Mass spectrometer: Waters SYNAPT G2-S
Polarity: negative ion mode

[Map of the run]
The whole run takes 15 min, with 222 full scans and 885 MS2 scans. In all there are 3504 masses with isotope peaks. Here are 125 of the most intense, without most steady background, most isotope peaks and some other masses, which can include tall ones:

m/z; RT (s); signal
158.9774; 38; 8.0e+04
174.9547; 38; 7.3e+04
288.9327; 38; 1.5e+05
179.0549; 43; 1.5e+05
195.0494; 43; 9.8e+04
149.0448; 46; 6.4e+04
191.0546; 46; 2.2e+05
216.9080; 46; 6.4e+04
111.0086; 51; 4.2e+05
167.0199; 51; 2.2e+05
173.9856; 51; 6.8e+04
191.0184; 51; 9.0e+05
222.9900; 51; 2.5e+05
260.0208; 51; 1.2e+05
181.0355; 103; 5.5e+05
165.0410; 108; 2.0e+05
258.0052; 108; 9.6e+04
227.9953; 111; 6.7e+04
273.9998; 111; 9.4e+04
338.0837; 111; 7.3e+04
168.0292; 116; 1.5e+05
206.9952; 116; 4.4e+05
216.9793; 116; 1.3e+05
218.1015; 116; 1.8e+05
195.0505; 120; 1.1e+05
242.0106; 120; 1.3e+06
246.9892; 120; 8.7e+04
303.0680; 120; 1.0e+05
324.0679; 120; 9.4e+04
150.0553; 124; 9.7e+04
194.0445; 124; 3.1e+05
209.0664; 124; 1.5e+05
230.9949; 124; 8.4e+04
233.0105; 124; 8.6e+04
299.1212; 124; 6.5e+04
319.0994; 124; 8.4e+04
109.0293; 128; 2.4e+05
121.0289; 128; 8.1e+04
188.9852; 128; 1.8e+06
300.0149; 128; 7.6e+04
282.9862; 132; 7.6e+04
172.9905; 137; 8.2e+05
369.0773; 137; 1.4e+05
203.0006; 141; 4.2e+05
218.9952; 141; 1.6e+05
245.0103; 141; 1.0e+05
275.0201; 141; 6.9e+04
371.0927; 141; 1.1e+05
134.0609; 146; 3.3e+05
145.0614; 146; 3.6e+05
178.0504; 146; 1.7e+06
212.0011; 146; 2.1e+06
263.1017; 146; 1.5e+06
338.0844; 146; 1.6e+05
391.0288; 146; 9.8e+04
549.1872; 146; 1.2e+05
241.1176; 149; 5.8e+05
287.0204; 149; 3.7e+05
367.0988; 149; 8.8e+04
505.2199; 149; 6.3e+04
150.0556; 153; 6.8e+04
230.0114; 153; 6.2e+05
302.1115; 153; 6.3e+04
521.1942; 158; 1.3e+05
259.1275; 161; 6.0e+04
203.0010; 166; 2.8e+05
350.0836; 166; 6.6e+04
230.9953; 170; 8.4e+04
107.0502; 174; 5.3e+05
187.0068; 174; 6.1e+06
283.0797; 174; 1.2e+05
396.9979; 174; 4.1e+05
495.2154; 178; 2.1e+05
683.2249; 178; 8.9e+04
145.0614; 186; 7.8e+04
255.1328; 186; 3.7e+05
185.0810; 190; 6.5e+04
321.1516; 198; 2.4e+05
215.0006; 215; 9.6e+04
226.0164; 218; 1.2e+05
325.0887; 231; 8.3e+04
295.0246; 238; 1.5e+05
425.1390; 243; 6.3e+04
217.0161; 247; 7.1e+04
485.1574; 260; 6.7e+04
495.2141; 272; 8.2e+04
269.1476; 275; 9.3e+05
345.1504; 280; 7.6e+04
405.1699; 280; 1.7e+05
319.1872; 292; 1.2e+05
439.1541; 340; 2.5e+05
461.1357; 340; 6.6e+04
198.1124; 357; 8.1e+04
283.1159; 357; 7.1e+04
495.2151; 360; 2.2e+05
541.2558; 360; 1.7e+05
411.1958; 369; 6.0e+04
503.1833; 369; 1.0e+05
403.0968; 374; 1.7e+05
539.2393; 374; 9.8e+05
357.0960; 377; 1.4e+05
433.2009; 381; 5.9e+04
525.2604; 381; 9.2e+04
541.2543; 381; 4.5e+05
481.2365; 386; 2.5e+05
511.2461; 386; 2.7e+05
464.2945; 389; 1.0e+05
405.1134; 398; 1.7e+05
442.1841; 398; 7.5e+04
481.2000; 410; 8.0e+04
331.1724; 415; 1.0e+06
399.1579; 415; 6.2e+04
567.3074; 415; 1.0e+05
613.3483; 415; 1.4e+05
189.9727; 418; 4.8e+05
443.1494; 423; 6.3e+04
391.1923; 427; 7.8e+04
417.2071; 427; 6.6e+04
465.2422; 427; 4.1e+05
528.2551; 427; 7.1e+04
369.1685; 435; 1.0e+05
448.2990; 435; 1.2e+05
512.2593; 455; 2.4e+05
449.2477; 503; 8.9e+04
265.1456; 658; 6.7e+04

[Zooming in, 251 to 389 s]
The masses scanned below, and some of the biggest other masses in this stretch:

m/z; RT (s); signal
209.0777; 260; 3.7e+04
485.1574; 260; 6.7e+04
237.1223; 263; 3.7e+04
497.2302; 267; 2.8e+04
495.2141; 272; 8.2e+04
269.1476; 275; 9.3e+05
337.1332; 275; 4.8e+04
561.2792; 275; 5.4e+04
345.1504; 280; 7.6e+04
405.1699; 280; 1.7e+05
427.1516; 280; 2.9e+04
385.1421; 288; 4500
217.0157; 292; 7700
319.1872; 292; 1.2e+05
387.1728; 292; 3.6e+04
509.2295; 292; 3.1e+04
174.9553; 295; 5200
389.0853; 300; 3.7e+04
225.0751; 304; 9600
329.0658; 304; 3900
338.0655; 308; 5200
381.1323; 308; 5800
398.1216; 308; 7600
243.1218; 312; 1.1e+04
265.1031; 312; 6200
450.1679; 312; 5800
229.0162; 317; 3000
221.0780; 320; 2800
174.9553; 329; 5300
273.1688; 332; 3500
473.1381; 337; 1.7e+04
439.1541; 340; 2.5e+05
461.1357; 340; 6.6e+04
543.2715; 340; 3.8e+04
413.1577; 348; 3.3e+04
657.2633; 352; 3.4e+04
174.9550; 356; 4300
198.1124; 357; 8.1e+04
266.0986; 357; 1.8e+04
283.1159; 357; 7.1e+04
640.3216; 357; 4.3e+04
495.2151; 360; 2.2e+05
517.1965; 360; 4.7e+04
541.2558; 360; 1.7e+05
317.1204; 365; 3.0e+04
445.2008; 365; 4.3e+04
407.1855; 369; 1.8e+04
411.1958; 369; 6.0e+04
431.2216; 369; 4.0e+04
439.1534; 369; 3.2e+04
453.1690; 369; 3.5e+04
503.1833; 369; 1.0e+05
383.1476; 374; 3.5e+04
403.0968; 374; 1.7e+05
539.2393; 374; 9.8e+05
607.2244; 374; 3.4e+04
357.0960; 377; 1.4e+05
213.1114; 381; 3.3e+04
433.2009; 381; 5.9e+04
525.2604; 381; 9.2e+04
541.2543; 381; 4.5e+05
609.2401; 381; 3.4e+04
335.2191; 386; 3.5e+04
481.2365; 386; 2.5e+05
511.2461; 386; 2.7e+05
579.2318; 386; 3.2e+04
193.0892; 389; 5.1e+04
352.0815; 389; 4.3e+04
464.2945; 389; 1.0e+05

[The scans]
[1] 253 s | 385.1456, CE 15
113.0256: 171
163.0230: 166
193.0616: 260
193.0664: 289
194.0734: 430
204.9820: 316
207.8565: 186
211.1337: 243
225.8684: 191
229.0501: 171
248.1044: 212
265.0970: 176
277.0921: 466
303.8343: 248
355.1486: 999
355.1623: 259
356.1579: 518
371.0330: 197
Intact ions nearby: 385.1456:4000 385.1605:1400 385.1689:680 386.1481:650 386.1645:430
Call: No confident formula. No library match.

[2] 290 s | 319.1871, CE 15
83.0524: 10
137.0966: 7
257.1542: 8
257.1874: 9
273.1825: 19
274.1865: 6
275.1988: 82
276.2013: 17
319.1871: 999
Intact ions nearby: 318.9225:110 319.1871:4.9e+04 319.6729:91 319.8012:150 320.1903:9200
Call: Mass differences fit CO2 to 275.1988, CH2O2 to 273.1825. Tentative formulas, best first: C14H27N2O6-, score 0.48. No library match.

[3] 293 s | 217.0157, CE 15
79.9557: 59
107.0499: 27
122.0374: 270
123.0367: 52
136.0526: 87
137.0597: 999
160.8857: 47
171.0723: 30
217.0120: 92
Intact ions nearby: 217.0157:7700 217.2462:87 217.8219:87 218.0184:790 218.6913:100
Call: Mass differences fit SO3 to 137.0597. Ion C8H9O5S-, likely [M-H]- of C8H10O5S; structure open. Confidence 0.85. Class: Organic sulfuric acids and derivatives.
Candidates for C8H10O5S [M-H]-, with the chance of each:
- 2-methoxy-4-methylphenol sulfate, COc1cc(C)ccc1OS(=O)(=O)O, p=39%
- something else, p=61%

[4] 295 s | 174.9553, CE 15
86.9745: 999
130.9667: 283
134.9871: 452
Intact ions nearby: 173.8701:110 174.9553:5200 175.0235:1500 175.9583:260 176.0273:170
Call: Likely inorganic or metal-containing ion. This scan alone may not settle the call. Confidence 0.78.

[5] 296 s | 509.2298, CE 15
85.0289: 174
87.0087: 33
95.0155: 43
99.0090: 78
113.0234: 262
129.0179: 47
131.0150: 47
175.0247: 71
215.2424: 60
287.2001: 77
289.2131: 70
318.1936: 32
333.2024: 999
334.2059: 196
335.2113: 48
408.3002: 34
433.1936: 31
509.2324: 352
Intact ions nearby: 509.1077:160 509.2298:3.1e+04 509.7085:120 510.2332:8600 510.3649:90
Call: Tentative formulas, best first: C28H33N2O7-, score 0.13. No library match.

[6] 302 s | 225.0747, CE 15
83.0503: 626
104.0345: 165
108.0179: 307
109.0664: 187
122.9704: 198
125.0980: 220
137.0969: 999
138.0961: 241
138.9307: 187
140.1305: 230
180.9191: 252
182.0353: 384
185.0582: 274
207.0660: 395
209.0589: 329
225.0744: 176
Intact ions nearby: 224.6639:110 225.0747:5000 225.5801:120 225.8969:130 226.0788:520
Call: Best ion formula, uncertain: C11H13O5-. This scan alone may not settle the call.

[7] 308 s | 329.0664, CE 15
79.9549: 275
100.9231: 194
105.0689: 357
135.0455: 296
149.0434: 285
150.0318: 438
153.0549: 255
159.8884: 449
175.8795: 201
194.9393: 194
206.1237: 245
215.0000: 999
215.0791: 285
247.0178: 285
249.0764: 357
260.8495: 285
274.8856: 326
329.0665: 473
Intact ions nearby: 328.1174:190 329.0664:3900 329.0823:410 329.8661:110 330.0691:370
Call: Best ion formula, uncertain: C17H13O7-. This scan alone may not settle the call. Some main peaks are unassigned, so the spectrum may be mixed.

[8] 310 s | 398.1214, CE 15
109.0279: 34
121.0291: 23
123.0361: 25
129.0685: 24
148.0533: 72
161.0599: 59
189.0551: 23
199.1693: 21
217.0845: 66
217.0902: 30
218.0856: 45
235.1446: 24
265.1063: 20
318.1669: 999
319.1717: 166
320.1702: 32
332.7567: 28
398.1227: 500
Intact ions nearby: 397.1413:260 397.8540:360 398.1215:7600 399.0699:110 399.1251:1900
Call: Mass differences fit SO3 to 318.1669. Tentative formulas, best first: C17H24N3O4S2-, score 0.11. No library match.

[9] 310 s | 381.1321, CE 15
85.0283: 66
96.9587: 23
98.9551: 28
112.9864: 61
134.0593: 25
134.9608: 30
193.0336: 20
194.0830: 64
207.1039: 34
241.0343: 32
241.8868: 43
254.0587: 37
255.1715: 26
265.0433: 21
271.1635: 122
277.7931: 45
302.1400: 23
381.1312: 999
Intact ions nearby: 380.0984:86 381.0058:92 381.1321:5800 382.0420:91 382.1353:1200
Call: Best ion formula, uncertain: C16H26ClO8-. Another ion of the same compound would help confirm this.

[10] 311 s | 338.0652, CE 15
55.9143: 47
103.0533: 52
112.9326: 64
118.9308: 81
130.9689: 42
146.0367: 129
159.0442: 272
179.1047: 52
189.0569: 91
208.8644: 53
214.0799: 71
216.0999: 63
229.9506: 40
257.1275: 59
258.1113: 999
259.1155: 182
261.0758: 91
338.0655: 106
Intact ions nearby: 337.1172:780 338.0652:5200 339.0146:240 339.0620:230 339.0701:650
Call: Tentative formulas, best first: C10H16N3O8S-, score 0.10. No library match.

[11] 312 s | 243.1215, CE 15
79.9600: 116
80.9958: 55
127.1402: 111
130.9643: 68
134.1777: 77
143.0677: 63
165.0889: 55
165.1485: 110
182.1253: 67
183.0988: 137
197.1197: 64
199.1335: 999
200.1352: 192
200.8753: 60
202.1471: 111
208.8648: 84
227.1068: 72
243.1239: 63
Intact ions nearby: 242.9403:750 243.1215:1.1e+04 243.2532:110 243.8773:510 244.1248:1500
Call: The ion is C12H19O5-. This scan alone may not settle the call. Confidence 0.97.

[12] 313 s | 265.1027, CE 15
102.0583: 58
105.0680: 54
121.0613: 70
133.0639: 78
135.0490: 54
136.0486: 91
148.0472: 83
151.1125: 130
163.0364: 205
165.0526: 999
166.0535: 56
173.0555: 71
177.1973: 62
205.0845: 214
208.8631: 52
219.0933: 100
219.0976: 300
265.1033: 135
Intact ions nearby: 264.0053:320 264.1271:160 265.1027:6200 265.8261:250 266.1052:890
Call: Mass differences fit CH2O2 to 219.0976. No confident formula. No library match.

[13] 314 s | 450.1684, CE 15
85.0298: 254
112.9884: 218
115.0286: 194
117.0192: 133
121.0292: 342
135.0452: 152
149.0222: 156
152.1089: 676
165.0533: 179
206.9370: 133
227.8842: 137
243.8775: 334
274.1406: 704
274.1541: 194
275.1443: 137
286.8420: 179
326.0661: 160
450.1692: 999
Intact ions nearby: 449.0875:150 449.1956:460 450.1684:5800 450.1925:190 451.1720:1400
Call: No confident formula. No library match.

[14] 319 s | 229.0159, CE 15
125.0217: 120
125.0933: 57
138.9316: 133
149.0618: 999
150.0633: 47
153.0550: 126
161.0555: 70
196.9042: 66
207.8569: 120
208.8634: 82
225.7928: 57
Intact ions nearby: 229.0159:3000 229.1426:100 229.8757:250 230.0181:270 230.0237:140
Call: Ion C9H9O5S-, likely [M-H]- of C9H10O5S; structure open. This scan alone may not settle the call. Confidence 0.93.
Candidates for C9H10O5S [M-H]-, with the chance of each:
- [2-hydroxy-5-(prop-2-en-1-yl)phenyl]oxidanesulfonic acid, C=CCc1ccc(O)c(OS(=O)(=O)O)c1, p=13%
- 4-allylpyrocatechol sulfate, C=CCc1ccc(OS(=O)(=O)O)c(O)c1, p=6%
- something else, p=81%

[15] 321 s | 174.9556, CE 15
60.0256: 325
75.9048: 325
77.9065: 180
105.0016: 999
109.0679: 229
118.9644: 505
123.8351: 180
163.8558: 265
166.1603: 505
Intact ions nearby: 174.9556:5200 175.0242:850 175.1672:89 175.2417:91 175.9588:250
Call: The ion is CH5O6P2-. This scan alone may not settle the call. Some main peaks are unassigned, so the spectrum may be mixed.

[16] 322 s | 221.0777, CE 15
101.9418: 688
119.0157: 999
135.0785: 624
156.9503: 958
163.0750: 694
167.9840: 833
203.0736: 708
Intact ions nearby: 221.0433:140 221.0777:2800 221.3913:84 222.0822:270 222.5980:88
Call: Mass differences fit C3H2O3 to 135.0785. Best ion formula, uncertain: C7H13N2O6-. This scan alone may not settle the call. Some main peaks are unassigned, so the spectrum may be mixed.

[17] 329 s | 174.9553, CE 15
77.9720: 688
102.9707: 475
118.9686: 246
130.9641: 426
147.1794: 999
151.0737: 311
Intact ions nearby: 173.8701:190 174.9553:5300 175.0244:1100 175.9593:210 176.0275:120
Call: Best ion formula, uncertain: CH5O6P2-. This scan alone may not settle the call. Some main peaks are unassigned, so the spectrum may be mixed.

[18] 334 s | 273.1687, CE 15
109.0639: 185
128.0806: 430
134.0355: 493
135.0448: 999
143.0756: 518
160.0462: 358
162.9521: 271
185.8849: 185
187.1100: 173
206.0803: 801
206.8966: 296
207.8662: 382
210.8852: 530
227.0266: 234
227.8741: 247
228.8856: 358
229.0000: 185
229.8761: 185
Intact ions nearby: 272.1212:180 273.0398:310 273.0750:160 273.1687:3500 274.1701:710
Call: The ion is C14H25O5-. This scan alone may not settle the call. Some main peaks are unassigned, so the spectrum may be mixed.

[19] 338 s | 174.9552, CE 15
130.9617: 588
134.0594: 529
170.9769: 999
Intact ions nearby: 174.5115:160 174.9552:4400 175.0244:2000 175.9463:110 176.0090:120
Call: Best ion formula, uncertain: CH5O6P2-. This scan alone may not settle the call. Some main peaks are unassigned, so the spectrum may be mixed.

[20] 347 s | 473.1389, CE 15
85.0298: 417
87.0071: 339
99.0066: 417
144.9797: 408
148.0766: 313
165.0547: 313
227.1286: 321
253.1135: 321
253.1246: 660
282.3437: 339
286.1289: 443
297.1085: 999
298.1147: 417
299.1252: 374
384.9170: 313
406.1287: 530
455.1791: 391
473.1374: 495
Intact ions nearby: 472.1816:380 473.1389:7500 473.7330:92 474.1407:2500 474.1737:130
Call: Mass differences fit C6H8O6 to 297.1085. No confident formula. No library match.

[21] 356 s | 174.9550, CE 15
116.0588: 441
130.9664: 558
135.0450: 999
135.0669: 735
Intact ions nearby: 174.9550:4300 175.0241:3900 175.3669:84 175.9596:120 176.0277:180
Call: Likely inorganic or metal-containing ion. This scan alone may not settle the call. Confidence 0.78. The spectrum may be mixed.

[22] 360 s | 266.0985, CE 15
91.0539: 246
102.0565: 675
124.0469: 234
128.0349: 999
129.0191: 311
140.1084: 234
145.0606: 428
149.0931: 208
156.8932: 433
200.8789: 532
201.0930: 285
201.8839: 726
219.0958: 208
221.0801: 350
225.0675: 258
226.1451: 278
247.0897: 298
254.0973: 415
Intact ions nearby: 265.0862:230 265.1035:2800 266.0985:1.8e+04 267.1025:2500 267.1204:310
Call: No confident formula. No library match.

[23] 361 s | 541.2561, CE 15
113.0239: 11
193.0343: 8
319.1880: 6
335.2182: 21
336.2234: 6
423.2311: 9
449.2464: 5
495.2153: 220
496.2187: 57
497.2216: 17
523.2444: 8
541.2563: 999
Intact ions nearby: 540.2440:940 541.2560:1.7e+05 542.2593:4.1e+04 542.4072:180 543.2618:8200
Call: Mass differences fit C2H6O to 495.2153. Tentative formulas, best first: C29H37N2O8-, score 0.36. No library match.

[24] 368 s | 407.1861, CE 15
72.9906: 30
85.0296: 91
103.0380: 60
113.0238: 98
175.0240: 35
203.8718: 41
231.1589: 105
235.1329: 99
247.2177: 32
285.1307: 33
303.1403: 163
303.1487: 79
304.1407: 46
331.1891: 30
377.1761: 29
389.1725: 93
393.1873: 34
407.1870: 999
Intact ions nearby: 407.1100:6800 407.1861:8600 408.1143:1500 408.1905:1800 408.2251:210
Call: Mass differences fit CH2O to 377.1761. No confident formula. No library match.

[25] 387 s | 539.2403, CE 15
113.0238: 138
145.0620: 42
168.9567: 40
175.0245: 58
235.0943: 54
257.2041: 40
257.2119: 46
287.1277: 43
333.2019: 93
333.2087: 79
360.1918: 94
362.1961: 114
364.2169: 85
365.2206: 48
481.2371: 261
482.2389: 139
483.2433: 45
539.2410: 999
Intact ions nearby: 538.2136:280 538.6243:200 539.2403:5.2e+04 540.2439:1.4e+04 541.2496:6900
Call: Tentative formulas, best first: C29H35N2O8-, score 0.09. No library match.

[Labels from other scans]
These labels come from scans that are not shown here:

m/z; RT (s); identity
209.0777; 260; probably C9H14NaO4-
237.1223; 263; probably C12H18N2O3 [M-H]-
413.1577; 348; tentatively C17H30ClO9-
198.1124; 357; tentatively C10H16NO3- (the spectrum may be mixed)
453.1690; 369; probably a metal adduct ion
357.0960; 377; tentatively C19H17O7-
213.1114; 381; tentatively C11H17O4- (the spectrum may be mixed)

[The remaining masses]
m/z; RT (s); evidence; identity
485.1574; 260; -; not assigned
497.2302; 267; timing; probably [2M+Na-2H]- of the molecule that gives 237.1223 (C12H18N2O3)
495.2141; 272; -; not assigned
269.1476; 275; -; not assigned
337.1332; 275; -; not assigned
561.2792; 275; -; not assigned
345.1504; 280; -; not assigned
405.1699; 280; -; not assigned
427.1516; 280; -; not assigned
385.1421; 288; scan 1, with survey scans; probably an isotope peak of 383.1474
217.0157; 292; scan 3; probably C8H10O5S [M-H]-
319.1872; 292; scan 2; not assigned
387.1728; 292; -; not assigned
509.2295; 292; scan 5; not assigned
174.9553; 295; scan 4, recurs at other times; probably an inorganic or metal-containing ion (perhaps background, or a peak's tail)
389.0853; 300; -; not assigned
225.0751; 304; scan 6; tentatively C11H13O5-
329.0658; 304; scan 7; tentatively C17H13O7- (the spectrum may be mixed)
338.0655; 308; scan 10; not assigned
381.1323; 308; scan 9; tentatively C16H26ClO8-
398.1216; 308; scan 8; not assigned
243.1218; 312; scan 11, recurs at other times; probably C12H19O5- (perhaps background, or a peak's tail)
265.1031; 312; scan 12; not assigned
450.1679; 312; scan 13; not assigned
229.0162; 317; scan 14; probably C9H10O5S [M-H]-
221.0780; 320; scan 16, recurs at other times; tentatively C7H13N2O6- (the spectrum may be mixed) (perhaps background, or a peak's tail)
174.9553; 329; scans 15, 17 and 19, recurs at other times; probably CH5O6P2- (the spectrum may be mixed) (perhaps background, or a peak's tail)
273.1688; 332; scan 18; probably C14H25O5- (the spectrum may be mixed)
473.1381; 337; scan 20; not assigned
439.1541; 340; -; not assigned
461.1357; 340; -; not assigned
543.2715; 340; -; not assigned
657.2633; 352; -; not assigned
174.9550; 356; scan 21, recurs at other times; probably an inorganic or metal-containing ion (perhaps background, or a peak's tail)
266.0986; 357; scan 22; not assigned
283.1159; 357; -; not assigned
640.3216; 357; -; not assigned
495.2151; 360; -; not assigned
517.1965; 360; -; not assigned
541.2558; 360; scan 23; not assigned
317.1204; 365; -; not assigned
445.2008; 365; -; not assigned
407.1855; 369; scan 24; not assigned
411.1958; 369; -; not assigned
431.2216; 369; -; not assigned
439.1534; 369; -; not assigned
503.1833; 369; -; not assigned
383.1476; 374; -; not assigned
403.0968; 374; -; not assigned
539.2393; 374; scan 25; not assigned
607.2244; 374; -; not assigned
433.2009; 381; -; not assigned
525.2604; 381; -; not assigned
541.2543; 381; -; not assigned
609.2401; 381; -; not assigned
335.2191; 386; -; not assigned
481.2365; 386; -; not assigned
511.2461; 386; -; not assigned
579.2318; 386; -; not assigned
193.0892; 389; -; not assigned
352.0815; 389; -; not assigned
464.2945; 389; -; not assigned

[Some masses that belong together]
- At 263 s, 2 masses probably come from one molecule, C12H18N2O3: 237.1223 [M-H]- and 497.2302 [2M+Na-2H]-.